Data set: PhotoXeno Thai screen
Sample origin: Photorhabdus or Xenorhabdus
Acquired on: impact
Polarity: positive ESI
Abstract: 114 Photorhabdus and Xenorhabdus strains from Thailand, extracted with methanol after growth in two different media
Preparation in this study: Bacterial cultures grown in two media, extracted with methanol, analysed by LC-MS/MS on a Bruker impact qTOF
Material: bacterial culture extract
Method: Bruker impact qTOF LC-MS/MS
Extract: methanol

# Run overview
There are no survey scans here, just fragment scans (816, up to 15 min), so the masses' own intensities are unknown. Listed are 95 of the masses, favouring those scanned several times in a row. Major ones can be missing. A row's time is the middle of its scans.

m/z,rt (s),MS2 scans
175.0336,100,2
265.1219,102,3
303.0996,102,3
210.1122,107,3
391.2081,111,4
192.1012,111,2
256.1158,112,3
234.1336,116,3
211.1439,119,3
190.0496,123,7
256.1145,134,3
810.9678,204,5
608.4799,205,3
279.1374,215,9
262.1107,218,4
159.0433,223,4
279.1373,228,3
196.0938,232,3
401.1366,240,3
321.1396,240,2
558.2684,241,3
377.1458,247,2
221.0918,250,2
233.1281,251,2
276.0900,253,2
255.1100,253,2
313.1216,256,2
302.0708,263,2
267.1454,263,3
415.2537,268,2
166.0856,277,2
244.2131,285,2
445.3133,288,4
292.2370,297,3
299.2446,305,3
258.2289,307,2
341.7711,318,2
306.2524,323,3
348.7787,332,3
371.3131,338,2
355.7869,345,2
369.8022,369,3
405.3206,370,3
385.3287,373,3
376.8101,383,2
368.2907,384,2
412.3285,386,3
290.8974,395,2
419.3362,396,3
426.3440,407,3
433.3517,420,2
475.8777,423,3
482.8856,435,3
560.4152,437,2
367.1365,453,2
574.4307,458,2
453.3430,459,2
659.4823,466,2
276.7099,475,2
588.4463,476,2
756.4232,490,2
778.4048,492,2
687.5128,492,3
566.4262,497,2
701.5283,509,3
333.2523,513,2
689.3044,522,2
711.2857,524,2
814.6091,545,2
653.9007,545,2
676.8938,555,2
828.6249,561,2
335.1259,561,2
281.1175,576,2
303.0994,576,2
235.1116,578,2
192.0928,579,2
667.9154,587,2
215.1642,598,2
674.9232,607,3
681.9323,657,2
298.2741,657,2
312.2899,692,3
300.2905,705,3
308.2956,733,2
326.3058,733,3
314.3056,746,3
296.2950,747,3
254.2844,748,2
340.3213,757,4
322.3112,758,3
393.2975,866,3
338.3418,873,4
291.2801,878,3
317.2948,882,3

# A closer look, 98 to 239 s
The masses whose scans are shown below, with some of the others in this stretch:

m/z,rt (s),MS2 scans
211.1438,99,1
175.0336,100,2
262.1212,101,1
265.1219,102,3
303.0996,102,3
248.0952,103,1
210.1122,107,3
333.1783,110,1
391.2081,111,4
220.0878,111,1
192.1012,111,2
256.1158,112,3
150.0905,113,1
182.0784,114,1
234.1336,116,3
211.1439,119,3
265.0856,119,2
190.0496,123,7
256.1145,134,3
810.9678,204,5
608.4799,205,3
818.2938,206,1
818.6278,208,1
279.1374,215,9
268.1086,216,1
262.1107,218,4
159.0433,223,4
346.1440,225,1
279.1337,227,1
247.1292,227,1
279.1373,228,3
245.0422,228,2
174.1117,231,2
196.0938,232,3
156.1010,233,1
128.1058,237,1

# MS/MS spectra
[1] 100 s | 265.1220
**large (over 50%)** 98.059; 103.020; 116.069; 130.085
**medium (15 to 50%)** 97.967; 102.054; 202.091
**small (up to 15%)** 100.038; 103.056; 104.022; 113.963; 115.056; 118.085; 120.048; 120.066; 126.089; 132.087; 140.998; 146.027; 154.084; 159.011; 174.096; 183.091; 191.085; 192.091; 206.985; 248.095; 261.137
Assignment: Precursor loses NH3 to 248.095. Likely formula C10H20N2O4S ([M+H]+, ion C10H21N2O4S+). A better scan would help confirm this.

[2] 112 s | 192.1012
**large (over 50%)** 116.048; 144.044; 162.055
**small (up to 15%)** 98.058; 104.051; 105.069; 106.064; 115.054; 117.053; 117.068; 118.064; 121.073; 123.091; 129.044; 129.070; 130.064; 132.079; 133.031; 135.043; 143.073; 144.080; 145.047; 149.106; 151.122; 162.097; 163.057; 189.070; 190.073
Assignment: Fragment formulas: 144.044 C9H6NO+, 116.048 C8H6N+. The ion is C11H14NO2+.

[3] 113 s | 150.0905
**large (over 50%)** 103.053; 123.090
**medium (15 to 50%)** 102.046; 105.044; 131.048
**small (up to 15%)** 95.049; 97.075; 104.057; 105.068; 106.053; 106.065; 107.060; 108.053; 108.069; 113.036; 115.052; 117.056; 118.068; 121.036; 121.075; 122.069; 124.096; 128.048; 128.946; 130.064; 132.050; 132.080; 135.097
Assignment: Peaks explained: 103.053 C8H7+, 95.049 C6H7O+. The ion is C9H12NO+.

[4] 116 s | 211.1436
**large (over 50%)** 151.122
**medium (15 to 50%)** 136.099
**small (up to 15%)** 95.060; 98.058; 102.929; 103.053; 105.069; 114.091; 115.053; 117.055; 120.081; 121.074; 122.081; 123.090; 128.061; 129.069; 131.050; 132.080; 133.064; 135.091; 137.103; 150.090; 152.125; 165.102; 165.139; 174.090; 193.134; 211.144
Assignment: Fragment formulas: 193.134 C11H17N2O+, 151.122 C9H15N2+, 133.064 C9H9O+. Likely formula C11H18N2O2 ([M+H]+, ion C11H19N2O2+).

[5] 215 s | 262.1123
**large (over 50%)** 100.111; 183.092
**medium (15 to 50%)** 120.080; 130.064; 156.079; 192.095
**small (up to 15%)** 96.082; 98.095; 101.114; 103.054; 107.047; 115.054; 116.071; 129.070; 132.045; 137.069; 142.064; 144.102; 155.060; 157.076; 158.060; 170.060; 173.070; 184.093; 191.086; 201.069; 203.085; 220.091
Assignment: Small ions: 116.071 C5H10NO2+, 100.111 C6H14N+, 98.095 C6H12N+, 96.082 C6H10N+.

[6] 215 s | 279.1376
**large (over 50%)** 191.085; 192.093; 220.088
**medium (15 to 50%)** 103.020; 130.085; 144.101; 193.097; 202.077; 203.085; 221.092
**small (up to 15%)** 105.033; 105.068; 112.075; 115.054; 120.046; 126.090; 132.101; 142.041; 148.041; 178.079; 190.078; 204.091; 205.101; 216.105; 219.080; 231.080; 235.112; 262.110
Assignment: Tentative formulas, best first: C11H23N2O4S+ 0.28.

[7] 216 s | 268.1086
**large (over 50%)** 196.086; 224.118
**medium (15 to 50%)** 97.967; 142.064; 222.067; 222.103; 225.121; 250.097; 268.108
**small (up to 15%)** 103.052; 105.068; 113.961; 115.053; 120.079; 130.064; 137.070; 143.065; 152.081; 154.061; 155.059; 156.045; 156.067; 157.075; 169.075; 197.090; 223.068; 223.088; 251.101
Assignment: Fragments: 250.097 C15H12N3O+, 224.118 C14H14N3+, 196.086 C12H10N3+. Likely formula C15H13N3O2 ([M+H]+, ion C15H14N3O2+). Class: Indoles and derivatives.
Chance of each structure for C15H13N3O2 [M+H]+: O=C(O)c1c(-c2c[nH]c3ccccc23)nc2n1CCC2 (in silico) (13%) | something else (87%)

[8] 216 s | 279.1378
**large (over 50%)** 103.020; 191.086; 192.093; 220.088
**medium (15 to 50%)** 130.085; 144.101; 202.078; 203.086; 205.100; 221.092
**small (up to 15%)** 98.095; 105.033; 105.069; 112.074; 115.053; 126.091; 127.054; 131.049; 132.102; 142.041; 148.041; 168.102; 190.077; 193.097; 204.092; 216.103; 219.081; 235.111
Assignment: Small ions: 98.095 C6H12N+. Tentative formulas, best first: C11H23N2O4S+ 0.51. Top candidate: [M+H]+ of C11H22N2O4S.

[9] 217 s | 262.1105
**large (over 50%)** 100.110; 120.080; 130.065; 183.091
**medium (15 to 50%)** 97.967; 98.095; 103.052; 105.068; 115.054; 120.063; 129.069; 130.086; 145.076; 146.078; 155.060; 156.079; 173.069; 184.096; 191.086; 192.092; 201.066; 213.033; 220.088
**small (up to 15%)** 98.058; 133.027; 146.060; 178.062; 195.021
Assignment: Small ions: 120.063 C4H10NO3+, 100.110 C6H14N+, 98.095 C6H12N+.

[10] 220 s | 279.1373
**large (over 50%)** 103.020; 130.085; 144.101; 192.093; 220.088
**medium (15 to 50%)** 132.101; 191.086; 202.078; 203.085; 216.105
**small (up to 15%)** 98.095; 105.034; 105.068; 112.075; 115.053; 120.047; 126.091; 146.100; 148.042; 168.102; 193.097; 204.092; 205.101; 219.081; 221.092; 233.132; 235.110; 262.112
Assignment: Precursor loses NH3 to 262.112. Small ions: 98.095 C6H12N+. Tentative formulas, best first: C11H23N2O4S+ 0.66. Top candidate: [M+H]+ of C11H22N2O4S.

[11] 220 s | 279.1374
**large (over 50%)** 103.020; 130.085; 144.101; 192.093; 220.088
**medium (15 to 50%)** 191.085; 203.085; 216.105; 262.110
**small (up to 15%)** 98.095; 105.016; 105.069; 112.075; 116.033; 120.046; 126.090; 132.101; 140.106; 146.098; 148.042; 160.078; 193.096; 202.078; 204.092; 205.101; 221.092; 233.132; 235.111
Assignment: Precursor loses NH3 to 262.110. Small ions: 116.033 C4H6NO3+, 98.095 C6H12N+. Tentative formulas, best first: C11H23N2O4S+ 0.67. Top candidate: [M+H]+ of C11H22N2O4S.

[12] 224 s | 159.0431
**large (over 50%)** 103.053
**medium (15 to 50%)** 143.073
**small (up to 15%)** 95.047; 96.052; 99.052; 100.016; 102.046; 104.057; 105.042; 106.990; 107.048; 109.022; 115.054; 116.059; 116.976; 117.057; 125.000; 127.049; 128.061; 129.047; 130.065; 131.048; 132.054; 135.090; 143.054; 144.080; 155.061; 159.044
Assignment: Peaks explained: 131.048 C9H7O+, 115.054 C9H7+, 103.053 C8H7+. The ion is C10H7O2+.
Chance of each structure for C10H6O2 [M+H]+: 1,2-Naphthoquinone, O=C1C=Cc2ccccc2C1=O (10%) | azulene-1,8-dione, O=C1C=Cc2ccccc(=O)c21 (7%) | something else (83%)

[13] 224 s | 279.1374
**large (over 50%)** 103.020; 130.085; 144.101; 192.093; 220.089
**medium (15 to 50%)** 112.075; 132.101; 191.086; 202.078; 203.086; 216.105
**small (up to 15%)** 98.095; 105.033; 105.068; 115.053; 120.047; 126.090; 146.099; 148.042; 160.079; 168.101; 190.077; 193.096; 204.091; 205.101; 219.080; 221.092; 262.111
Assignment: Precursor loses NH3 to 262.111. Small ions: 98.095 C6H12N+. Tentative formulas, best first: C11H23N2O4S+ 0.66. Top candidate: [M+H]+ of C11H22N2O4S.

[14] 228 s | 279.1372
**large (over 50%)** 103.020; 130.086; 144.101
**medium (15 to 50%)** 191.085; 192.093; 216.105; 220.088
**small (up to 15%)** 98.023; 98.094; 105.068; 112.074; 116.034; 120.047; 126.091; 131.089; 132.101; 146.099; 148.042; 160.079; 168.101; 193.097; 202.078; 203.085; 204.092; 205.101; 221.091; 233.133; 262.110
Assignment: Precursor loses NH3 to 262.110. Small ions: 98.094 C6H12N+. Tentative formulas, best first: C11H23N2O4S+ 0.45.

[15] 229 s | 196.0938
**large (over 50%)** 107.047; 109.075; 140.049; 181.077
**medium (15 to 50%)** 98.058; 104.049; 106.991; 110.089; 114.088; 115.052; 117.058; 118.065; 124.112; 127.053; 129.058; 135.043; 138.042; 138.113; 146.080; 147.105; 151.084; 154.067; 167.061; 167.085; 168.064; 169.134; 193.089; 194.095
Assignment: Precursor loses C2H4 to 168.064. The ion is C8H15NNaO3+. Another ion of the same compound would help confirm this. Much of the strong signal is not assigned to this ion.

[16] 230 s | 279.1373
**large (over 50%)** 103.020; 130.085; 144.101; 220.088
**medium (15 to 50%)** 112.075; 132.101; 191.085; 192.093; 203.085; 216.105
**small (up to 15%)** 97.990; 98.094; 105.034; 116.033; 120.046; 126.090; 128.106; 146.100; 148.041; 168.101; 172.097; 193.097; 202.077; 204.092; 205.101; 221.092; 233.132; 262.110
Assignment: Precursor loses NH3 to 262.110. Small ions: 116.033 C4H6NO3+, 98.094 C6H12N+. Tentative formulas, best first: C11H23N2O4S+ 0.66. Top candidate: [M+H]+ of C11H22N2O4S.

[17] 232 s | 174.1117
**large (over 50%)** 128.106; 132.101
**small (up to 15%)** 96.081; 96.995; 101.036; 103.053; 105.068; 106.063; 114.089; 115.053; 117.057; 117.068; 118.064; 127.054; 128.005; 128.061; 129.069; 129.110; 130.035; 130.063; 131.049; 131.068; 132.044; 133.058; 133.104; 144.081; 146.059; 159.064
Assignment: Likely formula C8H15NO3 ([M+H]+, ion C8H16NO3+). Class: Carboxylic acids and derivatives.
Chance of each structure for C8H15NO3 [M+H]+: N-acetyl-l-leucine, CC(=O)NC(CC(C)C)C(=O)O (31%) | N-Acetyl-allo-isoleucine, CCC(C)C(NC(C)=O)C(=O)O (13%) | N-acetyl-d-norleucine, CCCCC(NC(C)=O)C(=O)O (6%) | something else (50%)

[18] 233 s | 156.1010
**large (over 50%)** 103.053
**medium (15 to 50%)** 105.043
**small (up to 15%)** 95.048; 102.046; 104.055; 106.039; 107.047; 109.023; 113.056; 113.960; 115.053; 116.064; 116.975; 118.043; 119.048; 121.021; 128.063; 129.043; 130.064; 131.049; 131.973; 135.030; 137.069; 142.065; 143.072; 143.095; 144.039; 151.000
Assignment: Assigned product ions: 107.047 C7H7O+, 103.053 C8H7+, 95.048 C6H7O+. The ion is C8H14NO2+.

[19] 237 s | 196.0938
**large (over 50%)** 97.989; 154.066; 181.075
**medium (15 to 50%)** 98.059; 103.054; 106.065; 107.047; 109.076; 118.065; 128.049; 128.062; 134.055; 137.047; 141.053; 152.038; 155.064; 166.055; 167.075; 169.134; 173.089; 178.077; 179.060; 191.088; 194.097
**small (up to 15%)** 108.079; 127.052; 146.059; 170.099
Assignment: Comes out with scan 17, and the two masses fit one molecule, C8H15NO3, as [M+H]+ there and [M+Na]+ here. So this ion is probably C8H15NNaO3+.

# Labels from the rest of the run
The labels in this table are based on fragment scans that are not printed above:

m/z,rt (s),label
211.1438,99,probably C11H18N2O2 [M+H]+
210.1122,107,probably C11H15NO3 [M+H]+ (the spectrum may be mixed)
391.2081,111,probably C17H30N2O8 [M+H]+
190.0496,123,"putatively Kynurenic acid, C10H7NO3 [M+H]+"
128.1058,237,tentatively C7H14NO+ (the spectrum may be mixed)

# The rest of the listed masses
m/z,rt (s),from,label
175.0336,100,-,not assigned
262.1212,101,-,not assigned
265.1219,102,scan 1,probably C10H20N2O4S [M+H]+
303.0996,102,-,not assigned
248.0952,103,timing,probably [M+H-NH3]+ of the molecule that gives 265.1219 (C10H20N2O4S)
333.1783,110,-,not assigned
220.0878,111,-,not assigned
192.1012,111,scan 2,C11H14NO2+
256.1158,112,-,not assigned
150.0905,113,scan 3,C9H12NO+
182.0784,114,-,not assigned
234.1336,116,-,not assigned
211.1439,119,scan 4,probably C11H18N2O2 [M+H]+
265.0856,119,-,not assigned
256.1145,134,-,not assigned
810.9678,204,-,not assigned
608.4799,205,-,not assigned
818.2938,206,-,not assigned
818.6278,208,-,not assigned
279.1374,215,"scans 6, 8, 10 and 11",not assigned
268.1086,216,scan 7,probably C15H13N3O2 [M+H]+
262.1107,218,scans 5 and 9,not assigned
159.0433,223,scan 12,C10H7O2+
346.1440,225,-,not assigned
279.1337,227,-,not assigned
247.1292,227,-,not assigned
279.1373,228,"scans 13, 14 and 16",not assigned
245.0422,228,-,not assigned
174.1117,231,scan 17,probably C8H15NO3 [M+H]+
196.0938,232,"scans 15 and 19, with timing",probably [M+Na]+ of the molecule that gives 174.1117 (C8H15NO3)
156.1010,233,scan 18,C8H14NO2+

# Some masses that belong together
- At 102 s, 2 masses probably come from one molecule, C10H20N2O4S: 265.1219 [M+H]+ and 248.0952 [M+H-NH3]+.
- At 231 s, 2 masses probably come from one molecule, C8H15NO3: 174.1117 [M+H]+ and 196.0938 [M+Na]+.